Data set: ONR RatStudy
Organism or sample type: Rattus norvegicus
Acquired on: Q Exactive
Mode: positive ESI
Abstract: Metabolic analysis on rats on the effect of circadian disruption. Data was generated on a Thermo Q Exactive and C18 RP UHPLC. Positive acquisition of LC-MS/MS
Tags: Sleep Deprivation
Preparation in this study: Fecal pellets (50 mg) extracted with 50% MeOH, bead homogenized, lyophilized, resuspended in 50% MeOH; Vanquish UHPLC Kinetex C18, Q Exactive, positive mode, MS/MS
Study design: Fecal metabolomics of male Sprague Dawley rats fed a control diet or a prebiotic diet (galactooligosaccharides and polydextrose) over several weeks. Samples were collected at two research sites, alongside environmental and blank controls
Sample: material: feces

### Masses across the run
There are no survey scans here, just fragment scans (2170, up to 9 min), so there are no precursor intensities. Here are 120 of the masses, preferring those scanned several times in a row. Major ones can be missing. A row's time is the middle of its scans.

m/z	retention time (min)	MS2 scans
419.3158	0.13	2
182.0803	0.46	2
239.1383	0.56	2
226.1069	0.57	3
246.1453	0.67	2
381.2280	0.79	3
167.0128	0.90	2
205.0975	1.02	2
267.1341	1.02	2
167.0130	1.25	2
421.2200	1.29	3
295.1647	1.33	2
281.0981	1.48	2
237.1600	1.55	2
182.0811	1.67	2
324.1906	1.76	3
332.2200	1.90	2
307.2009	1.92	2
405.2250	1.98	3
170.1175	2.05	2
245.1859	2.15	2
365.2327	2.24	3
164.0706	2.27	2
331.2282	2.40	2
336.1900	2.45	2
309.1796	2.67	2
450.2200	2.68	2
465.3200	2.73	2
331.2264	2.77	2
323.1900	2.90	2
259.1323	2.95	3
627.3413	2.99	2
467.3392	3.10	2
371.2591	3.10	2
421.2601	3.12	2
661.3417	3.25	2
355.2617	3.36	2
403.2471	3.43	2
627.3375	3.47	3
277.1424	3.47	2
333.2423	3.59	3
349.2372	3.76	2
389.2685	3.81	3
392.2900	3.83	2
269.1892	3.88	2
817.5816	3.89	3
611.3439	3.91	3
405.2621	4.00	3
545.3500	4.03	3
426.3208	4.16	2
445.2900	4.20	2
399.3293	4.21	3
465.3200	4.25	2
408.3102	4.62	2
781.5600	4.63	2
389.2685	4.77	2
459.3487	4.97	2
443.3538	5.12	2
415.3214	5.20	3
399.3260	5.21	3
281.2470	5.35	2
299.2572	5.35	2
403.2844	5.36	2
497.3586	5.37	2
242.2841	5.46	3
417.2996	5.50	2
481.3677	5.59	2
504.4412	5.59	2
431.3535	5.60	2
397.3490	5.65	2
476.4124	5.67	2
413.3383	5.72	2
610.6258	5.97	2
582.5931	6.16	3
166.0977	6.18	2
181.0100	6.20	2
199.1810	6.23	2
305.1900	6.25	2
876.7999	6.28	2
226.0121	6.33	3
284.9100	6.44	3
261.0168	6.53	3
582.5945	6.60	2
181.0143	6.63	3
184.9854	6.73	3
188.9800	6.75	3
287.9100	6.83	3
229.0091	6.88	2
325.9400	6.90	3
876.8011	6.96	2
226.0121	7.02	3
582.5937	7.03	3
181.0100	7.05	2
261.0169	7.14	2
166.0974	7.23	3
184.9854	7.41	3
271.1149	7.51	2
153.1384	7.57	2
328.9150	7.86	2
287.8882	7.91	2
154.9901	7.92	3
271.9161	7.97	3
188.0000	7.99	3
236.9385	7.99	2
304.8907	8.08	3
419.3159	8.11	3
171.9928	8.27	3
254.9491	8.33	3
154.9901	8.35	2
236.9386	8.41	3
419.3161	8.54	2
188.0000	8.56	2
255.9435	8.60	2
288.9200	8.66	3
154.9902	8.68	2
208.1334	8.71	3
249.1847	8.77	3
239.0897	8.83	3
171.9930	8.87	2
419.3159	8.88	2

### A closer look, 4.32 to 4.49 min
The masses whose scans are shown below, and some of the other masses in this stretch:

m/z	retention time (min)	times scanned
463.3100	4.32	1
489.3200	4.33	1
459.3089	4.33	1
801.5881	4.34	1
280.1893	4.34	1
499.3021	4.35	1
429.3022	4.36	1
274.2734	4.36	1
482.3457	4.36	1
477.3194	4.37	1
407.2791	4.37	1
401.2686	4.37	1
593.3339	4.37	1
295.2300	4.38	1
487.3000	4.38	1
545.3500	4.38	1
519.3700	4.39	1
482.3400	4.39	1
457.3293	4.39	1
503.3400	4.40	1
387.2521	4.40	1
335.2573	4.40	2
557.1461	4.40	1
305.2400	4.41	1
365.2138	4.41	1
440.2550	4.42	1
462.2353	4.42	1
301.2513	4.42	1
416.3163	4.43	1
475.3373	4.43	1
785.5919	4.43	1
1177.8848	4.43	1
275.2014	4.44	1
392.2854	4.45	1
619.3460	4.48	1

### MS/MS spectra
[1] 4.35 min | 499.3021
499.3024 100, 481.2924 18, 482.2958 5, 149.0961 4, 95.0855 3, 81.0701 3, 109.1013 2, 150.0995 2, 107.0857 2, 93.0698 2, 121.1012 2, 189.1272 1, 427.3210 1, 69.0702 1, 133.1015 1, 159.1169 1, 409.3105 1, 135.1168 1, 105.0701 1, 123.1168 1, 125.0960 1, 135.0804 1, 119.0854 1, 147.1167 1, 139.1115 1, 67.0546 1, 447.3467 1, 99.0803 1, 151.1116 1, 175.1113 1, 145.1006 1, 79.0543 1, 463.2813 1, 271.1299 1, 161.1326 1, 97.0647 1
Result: Ion C28H44NaO6+, likely [M+Na]+ of C28H44O6; structure open.
Fragment ions: 67.0546 C5H7+ | 69.0702 C5H9+ | 79.0543 C6H7+ | 81.0701 C6H9+ | 93.0698 C7H9+ | 95.0855 C7H11+ | 97.0647 C6H9O+ | 99.0803 C6H11O+ | 105.0701 C8H9+ | 107.0857 C8H11+ | 109.1013 C8H13+ | 119.0854 C9H11+ | 123.1168 C9H15+ | 125.0960 C8H13O+ | 135.0804 C9H11O+ | 135.1168 C10H15+ | 139.1115 C9H15O+ | 145.1006 C11H13+ | 147.1167 C11H15+ | 149.0961 C10H13O+ | 151.1116 C10H15O+ | 159.1169 C12H15+ | 161.1326 C12H17+ | 175.1113 C12H15O+ | 189.1272 C13H17O+ | 271.1299 C15H20NaO3+ | 481.2924 C28H42NaO5+ | 499.3024 precursor

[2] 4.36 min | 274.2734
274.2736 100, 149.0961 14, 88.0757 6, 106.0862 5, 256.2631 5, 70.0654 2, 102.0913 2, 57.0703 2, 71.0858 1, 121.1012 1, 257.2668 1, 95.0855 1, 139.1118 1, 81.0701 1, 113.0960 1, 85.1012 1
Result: The ion is C16H36NO2+. Class: Fatty Acyls.
Fragment ions: 57.0703 C4H9+ | 71.0858 C5H11+ | 81.0701 C6H9+ | 95.0855 C7H11+ | 113.0960 C7H13O+ | 139.1118 C9H15O+ | 256.2631 C16H34NO+ | 274.2736 precursor

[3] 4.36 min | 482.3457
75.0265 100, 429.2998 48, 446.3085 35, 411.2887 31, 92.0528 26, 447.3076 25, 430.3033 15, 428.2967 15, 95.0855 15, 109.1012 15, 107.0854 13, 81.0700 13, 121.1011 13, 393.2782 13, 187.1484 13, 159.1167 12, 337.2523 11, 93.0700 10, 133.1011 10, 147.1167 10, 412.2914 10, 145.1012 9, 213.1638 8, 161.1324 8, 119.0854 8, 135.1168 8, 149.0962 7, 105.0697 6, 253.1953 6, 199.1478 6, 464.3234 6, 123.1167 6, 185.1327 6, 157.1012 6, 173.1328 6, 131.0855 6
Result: Ion C27H48NO6+, likely [M+NH4]+ of C27H44O6; structure open. This scan alone may not settle the call.
Fragment ions: 81.0700 C6H9+ | 93.0700 C7H9+ | 95.0855 C7H11+ | 105.0697 C8H9+ | 107.0854 C8H11+ | 109.1012 C8H13+ | 119.0854 C9H11+ | 123.1167 C9H15+ | 131.0855 C10H11+ | 135.1168 C10H15+ | 145.1012 C11H13+ | 147.1167 C11H15+ | 149.0962 C10H13O+ | 157.1012 C12H13+ | 159.1167 C12H15+ | 161.1324 C12H17+ | 173.1328 C13H17+ | 185.1327 C14H17+ | 187.1484 C14H19+ | 199.1478 C15H19+ | 213.1638 C16H21+ | 253.1953 C19H25+ | 337.2523 C24H33O+ | 393.2782 C27H37O2+ | 411.2887 C27H39O3+ | 429.2998 C27H41O4+ | 447.3076 C27H43O5+
Ranked candidates for C27H44O6 [M+NH4]+: CC(CC=CC(CO)C(=O)O)C1CCC2C3C(O)CC4CC(O)CCC4(C)C3CC(O)C12C: 0.17 | CC(=CCCC(C)C1CCC2C3C(O)CC4CC(O)CC(O)C4(C)C3CC(O)C12C)C(=O)O: 0.03 | other: 0.80

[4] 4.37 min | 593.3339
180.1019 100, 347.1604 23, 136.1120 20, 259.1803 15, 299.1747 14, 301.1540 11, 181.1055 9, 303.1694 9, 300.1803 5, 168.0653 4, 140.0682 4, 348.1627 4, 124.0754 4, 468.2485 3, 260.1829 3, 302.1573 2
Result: Tentatively Urobilinogen, CCC1=C(C)C(Cc2[nH]c(Cc3[nH]c(CC4NC(=O)C(C)=C4CC)c(C)c3CCC(=O)O)c(CCC(=O)O)c2C)NC1=O (C33H44N4O6, [M+H]+). Class: Tetrapyrroles and derivatives.
Fragment ions: 136.1120 C9H14N+ | 168.0653 C8H10NO3+ | 180.1019 C10H14NO2+ | 259.1803 C16H23N2O+ | 299.1747 C18H23N2O2+ | 301.1540 C17H21N2O3+ | 303.1694 C17H23N2O3+ | 347.1604 C18H23N2O5+
Ranked candidates for C33H44N4O6 [M+H]+: Urobilinogen, CCC1=C(C)C(Cc2[nH]c(Cc3[nH]c(CC4NC(=O)C(C)=C4CC)c(C)c3CCC(=O)O)c(CCC(=O)O)c2C)NC1=O: 0.57 | CCC1=C(C)C(Cc2[nH]c(Cc3[nH]c(CC4NC(=O)C(CC)=C4C)c(C)c3CCC(=O)O)c(CCC(=O)O)c2C)NC1=O: 0.05 | other: 0.38

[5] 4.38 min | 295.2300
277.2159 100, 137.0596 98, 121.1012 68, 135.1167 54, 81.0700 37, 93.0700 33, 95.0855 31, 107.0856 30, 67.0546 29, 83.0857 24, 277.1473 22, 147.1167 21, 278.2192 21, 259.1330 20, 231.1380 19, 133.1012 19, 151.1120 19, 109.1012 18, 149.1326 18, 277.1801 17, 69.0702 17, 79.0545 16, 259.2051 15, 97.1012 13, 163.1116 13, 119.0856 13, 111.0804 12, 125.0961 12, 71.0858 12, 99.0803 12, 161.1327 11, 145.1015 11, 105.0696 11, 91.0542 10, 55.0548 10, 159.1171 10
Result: Low-mass fragments fit 95.0855 C7H11+, 93.0700 C7H9+, 91.0542 C7H7+, 83.0857 C6H11+, 81.0700 C6H9+, 79.0545 C6H7+, 71.0858 C5H11+, 69.0702 C5H9+, 67.0546 C5H7+, 55.0548 C4H7+. Formula: undetermined. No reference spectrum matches.

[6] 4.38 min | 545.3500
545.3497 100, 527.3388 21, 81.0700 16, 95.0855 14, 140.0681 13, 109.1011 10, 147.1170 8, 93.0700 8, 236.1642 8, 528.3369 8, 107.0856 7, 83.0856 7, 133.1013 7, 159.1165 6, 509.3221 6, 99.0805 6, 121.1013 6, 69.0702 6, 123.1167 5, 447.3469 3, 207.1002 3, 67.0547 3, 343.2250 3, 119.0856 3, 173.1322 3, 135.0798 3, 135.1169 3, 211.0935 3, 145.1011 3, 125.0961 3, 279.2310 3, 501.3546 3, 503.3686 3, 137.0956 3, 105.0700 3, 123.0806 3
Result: Best ion formula, uncertain: C32H49O7+. This scan alone may not settle the call.
Fragment ions: 67.0547 C5H7+ | 69.0702 C5H9+ | 81.0700 C6H9+ | 83.0856 C6H11+ | 93.0700 C7H9+ | 95.0855 C7H11+ | 99.0805 C6H11O+ | 105.0700 C8H9+ | 107.0856 C8H11+ | 109.1011 C8H13+ | 119.0856 C9H11+ | 123.0806 C8H11O+ | 123.1167 C9H15+ | 125.0961 C8H13O+ | 135.0798 C9H11O+ | 135.1169 C10H15+ | 137.0956 C9H13O+ | 145.1011 C11H13+ | 147.1170 C11H15+ | 159.1165 C12H15+ | 173.1322 C13H17+ | 207.1002 C12H15O3+ | 279.2310 C18H31O2+ | 343.2250 C22H31O3+ | 447.3469 C28H47O4+ | 501.3546 C31H49O5+ | 527.3388 C32H47O6+ | 545.3497 precursor

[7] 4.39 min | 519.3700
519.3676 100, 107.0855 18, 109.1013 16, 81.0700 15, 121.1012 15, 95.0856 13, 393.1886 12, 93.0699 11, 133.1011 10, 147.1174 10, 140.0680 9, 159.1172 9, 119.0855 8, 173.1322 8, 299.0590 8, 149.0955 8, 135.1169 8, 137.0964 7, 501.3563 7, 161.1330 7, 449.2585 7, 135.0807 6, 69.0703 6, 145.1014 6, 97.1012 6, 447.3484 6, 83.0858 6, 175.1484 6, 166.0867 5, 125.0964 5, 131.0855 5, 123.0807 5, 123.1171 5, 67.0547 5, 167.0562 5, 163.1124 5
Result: Formula candidates: C31H51O6+ 0.61. If right, neutral C31H50O6, [M+H]+. Under C31H51O6+: fragments: 501.3563 C31H49O5+, 447.3484 C28H47O4+, 175.1484 C13H19+, 173.1322 C13H17+, 167.0562 C5H11O6+, 163.1124 C11H15O+, 161.1330 C12H17+, 159.1172 C12H15+, 149.0955 C10H13O+, 147.1174 C11H15+, 145.1014 C11H13+, 137.0964 C9H13O+, 135.1169 C10H15+, 135.0807 C9H11O+, 131.0855 C10H11+, 125.0964 C8H13O+, 123.1171 C9H15+, 123.0807 C8H11O+, 119.0855 C9H11+, 109.1013 C8H13+, 107.0855 C8H11+, 97.1012 C7H13+, 95.0856 C7H11+, 93.0699 C7H9+, 83.0858 C6H11+, 81.0700 C6H9+, 69.0703 C5H9+, 67.0547 C5H7+. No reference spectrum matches.

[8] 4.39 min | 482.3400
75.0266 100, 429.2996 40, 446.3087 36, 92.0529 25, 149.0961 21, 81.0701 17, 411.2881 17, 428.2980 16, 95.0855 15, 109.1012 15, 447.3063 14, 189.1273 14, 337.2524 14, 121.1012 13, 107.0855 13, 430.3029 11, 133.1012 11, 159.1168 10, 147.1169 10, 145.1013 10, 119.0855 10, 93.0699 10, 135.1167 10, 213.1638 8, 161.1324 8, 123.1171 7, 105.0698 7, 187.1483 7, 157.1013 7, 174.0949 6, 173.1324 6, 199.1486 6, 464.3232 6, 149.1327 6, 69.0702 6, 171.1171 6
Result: Low-mass fragments fit 173.1324 C13H17+, 171.1171 C13H15+, 161.1324 C12H17+, 159.1168 C12H15+, 157.1013 C12H13+, 149.1327 C11H17+, 147.1169 C11H15+, 145.1013 C11H13+, 135.1167 C10H15+, 123.1171 C9H15+, 119.0855 C9H11+, 109.1012 C8H13+, 107.0855 C8H11+, 105.0698 C8H9+, 95.0855 C7H11+, 93.0699 C7H9+, 81.0701 C6H9+, 69.0702 C5H9+. Formula: undetermined. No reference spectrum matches.

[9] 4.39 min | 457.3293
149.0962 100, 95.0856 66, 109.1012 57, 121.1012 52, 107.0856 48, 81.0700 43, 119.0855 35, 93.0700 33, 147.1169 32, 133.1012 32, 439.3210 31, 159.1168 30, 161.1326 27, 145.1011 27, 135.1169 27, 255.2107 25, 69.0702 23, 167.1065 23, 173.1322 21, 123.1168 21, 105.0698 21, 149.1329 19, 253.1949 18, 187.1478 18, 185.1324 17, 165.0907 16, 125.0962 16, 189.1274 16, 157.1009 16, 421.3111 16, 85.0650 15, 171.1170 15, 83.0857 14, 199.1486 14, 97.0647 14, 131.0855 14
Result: Best ion formula, uncertain: C29H45O4+. Another ion of the same compound would help confirm this.
Fragment ions: 69.0702 C5H9+ | 81.0700 C6H9+ | 83.0857 C6H11+ | 85.0650 C5H9O+ | 93.0700 C7H9+ | 95.0856 C7H11+ | 97.0647 C6H9O+ | 105.0698 C8H9+ | 107.0856 C8H11+ | 109.1012 C8H13+ | 119.0855 C9H11+ | 123.1168 C9H15+ | 125.0962 C8H13O+ | 131.0855 C10H11+ | 135.1169 C10H15+ | 145.1011 C11H13+ | 147.1169 C11H15+ | 149.0962 C10H13O+ | 149.1329 C11H17+ | 157.1009 C12H13+ | 159.1168 C12H15+ | 161.1326 C12H17+ | 165.0907 C10H13O2+ | 167.1065 C10H15O2+ | 171.1170 C13H15+ | 173.1322 C13H17+ | 185.1324 C14H17+ | 187.1478 C14H19+ | 189.1274 C13H17O+ | 199.1486 C15H19+ | 253.1949 C19H25+ | 255.2107 C19H27+ | 421.3111 C29H41O2+ | 439.3210 C29H43O3+

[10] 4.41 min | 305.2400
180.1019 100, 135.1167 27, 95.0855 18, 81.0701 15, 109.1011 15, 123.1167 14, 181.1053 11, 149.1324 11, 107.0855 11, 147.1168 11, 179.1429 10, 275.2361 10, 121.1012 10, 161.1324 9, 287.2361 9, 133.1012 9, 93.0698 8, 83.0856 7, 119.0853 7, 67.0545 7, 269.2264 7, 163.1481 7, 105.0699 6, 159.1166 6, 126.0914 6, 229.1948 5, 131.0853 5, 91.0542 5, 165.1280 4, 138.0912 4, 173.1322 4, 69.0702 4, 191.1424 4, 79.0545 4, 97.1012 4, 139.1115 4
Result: Low-mass fragments fit 105.0699 C8H9+, 95.0855 C7H11+, 93.0698 C7H9+, 83.0856 C6H11+, 81.0701 C6H9+, 67.0545 C5H7+. Formula: undetermined. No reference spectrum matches.

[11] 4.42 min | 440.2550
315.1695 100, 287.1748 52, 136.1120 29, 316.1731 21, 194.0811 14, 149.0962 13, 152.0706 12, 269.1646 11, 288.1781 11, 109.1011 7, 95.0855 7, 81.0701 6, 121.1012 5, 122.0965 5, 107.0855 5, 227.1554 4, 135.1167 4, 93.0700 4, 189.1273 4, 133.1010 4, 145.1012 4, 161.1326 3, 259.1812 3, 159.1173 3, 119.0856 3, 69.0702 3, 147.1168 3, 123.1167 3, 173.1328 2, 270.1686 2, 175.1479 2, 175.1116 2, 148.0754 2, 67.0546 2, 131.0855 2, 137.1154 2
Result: Low-mass fragments fit 136.1120 C9H14N+, 122.0965 C8H12N+, 109.1011 C8H13+, 107.0855 C8H11+, 95.0855 C7H11+, 81.0701 C6H9+. Formula: undetermined. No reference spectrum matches.

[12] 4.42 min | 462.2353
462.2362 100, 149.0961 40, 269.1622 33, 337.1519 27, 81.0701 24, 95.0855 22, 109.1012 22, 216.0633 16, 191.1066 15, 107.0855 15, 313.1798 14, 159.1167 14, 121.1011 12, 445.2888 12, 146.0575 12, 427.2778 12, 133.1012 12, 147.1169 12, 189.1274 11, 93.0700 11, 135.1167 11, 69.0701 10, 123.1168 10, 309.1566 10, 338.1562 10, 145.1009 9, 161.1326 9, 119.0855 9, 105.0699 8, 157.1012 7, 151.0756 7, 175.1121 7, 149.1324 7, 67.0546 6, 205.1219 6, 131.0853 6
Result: Best ion formula, uncertain: C21H36NO10+. The call may need more than this one scan.
Fragment ions: 67.0546 C5H7+ | 69.0701 C5H9+ | 81.0701 C6H9+ | 93.0700 C7H9+ | 95.0855 C7H11+ | 105.0699 C8H9+ | 107.0855 C8H11+ | 109.1012 C8H13+ | 119.0855 C9H11+ | 123.1168 C9H15+ | 131.0853 C10H11+ | 135.1167 C10H15+ | 145.1009 C11H13+ | 147.1169 C11H15+ | 149.0961 C10H13O+ | 149.1324 C11H17+ | 151.0756 C9H11O2+ | 157.1012 C12H13+ | 159.1167 C12H15+ | 161.1326 C12H17+ | 175.1121 C12H15O+ | 189.1274 C13H17O+ | 191.1066 C12H15O2+ | 205.1219 C13H17O2+ | 216.0633 C9H12O6+• | 269.1622 C14H23NO4+• | 313.1798 C20H25O3+ | 462.2362 precursor

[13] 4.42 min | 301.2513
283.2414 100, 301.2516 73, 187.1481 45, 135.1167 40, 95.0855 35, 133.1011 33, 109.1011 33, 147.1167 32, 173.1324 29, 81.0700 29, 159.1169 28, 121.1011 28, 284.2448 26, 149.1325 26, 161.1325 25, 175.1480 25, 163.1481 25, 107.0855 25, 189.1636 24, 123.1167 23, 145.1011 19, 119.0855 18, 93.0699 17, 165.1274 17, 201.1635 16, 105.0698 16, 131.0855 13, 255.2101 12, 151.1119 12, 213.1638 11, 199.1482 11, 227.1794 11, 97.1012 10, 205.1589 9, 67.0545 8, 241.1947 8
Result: The ion is C21H33O+. Class: Steroids and steroid derivatives.
Fragment ions: 67.0545 C5H7+ | 81.0700 C6H9+ | 93.0699 C7H9+ | 95.0855 C7H11+ | 97.1012 C7H13+ | 105.0698 C8H9+ | 107.0855 C8H11+ | 109.1011 C8H13+ | 119.0855 C9H11+ | 123.1167 C9H15+ | 131.0855 C10H11+ | 135.1167 C10H15+ | 145.1011 C11H13+ | 147.1167 C11H15+ | 149.1325 C11H17+ | 151.1119 C10H15O+ | 159.1169 C12H15+ | 161.1325 C12H17+ | 163.1481 C12H19+ | 165.1274 C11H17O+ | 173.1324 C13H17+ | 175.1480 C13H19+ | 187.1481 C14H19+ | 189.1636 C14H21+ | 199.1482 C15H19+ | 201.1635 C15H21+ | 205.1589 C14H21O+ | 213.1638 C16H21+ | 227.1794 C17H23+ | 241.1947 C18H25+ | 255.2101 C19H27+ | 283.2414 C21H31+ | 301.2516 precursor

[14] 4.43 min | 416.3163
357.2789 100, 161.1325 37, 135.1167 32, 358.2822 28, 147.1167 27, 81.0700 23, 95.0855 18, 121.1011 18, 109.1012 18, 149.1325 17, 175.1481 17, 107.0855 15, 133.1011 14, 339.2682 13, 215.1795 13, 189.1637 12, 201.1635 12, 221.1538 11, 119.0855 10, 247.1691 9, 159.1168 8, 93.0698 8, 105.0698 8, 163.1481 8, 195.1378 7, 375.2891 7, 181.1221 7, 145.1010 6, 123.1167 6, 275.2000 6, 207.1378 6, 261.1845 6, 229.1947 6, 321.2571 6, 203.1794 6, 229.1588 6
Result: Best ion formula, uncertain: C26H42NO3+. Class: Steroids and steroid derivatives. This scan alone may not settle the call.
Fragment ions: 81.0700 C6H9+ | 93.0698 C7H9+ | 95.0855 C7H11+ | 105.0698 C8H9+ | 107.0855 C8H11+ | 109.1012 C8H13+ | 119.0855 C9H11+ | 123.1167 C9H15+ | 135.1167 C10H15+ | 145.1010 C11H13+ | 147.1167 C11H15+ | 149.1325 C11H17+ | 159.1168 C12H15+ | 161.1325 C12H17+ | 163.1481 C12H19+ | 175.1481 C13H19+ | 181.1221 C11H17O2+ | 189.1637 C14H21+ | 195.1378 C12H19O2+ | 201.1635 C15H21+ | 203.1794 C15H23+ | 207.1378 C13H19O2+ | 215.1795 C16H23+ | 221.1538 C14H21O2+ | 229.1588 C16H21O+ | 229.1947 C17H25+ | 247.1691 C16H23O2+ | 261.1845 C17H25O2+ | 275.2000 C18H27O2+ | 321.2571 C24H33+ | 339.2682 C24H35O+ | 357.2789 C24H37O2+ | 375.2891 C24H39O3+

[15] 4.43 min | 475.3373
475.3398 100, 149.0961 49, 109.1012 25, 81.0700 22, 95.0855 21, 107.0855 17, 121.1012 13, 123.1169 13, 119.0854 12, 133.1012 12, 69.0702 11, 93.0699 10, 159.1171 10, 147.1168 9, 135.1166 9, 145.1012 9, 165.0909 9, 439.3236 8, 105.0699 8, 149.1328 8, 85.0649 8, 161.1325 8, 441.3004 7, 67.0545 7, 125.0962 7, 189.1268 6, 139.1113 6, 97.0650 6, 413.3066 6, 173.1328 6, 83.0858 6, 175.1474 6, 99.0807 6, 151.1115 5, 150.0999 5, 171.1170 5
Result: Best ion formula, uncertain: C29H47O5+.
Fragment ions: 67.0545 C5H7+ | 69.0702 C5H9+ | 81.0700 C6H9+ | 83.0858 C6H11+ | 85.0649 C5H9O+ | 93.0699 C7H9+ | 95.0855 C7H11+ | 97.0650 C6H9O+ | 99.0807 C6H11O+ | 105.0699 C8H9+ | 107.0855 C8H11+ | 109.1012 C8H13+ | 119.0854 C9H11+ | 123.1169 C9H15+ | 125.0962 C8H13O+ | 135.1166 C10H15+ | 139.1113 C9H15O+ | 145.1012 C11H13+ | 147.1168 C11H15+ | 149.0961 C10H13O+ | 149.1328 C11H17+ | 151.1115 C10H15O+ | 159.1171 C12H15+ | 161.1325 C12H17+ | 165.0909 C10H13O2+ | 171.1170 C13H15+ | 173.1328 C13H17+ | 175.1474 C13H19+ | 189.1268 C13H17O+ | 413.3066 C27H41O3+ | 439.3236 C29H43O3+ | 441.3004 C28H41O4+ | 475.3398 precursor

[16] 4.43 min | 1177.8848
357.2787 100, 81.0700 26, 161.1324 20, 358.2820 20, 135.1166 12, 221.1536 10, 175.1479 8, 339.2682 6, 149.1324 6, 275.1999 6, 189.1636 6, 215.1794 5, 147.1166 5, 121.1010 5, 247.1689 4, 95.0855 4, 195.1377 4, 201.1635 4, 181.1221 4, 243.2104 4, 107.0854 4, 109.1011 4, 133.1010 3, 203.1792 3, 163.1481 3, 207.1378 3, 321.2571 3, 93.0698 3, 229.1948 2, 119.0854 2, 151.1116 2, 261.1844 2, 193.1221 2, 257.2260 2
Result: Low-mass fragments fit 161.1324 C12H17+, 149.1324 C11H17+, 147.1166 C11H15+, 135.1166 C10H15+, 81.0700 C6H9+. Formula: undetermined. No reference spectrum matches.

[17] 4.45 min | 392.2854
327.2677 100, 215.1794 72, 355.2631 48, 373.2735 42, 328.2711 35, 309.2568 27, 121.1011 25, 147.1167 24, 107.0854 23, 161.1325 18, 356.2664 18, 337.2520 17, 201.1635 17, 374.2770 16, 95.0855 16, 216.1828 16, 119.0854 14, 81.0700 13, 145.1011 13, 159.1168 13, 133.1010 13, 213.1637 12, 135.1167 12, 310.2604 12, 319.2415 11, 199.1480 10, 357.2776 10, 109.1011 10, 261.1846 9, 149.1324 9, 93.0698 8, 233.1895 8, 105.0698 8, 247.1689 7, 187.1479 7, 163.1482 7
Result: Best ion formula, uncertain: C24H39O4+. The selected precursor is its M+1 isotope peak.

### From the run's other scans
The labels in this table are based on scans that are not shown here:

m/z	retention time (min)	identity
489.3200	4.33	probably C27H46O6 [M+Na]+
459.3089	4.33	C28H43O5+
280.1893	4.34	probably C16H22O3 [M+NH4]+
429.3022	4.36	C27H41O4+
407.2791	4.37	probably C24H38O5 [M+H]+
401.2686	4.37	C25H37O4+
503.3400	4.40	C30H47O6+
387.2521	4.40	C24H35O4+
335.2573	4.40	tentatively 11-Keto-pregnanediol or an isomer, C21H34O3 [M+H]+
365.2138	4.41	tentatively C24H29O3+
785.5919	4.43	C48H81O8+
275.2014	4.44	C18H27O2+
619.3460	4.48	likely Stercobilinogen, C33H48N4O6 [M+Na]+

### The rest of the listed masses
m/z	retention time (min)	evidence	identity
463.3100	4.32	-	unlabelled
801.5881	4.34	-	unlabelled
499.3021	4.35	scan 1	probably C28H44O6 [M+Na]+
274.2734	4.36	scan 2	C16H36NO2+
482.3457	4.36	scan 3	probably C27H44O6 [M+NH4]+
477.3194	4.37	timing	probably [M+H]+ of the molecule that gives 499.3021 (C28H44O6)
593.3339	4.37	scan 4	tentatively Urobilinogen, C33H44N4O6 [M+H]+
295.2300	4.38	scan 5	unlabelled
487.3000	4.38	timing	probably [M+Na]+ of the molecule that gives 482.3457 (C27H44O6)
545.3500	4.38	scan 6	tentatively C32H49O7+
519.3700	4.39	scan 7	unlabelled
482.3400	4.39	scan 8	unlabelled
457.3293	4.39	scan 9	tentatively C29H45O4+
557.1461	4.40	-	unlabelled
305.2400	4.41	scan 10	unlabelled
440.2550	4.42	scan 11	unlabelled
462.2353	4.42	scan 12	tentatively C21H36NO10+
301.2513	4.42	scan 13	C21H33O+
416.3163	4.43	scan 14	tentatively C26H42NO3+
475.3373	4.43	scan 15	tentatively C29H47O5+
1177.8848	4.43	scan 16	unlabelled
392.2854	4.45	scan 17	perhaps an isotope peak of C24H39O4+

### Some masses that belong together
- At 4.35 min, 2 masses probably come from one molecule, C28H44O6: 499.3021 [M+Na]+ and 477.3194 [M+H]+.
- At 4.36 min, 2 masses probably come from one molecule, C27H44O6: 482.3457 [M+NH4]+ and 487.3000 [M+Na]+.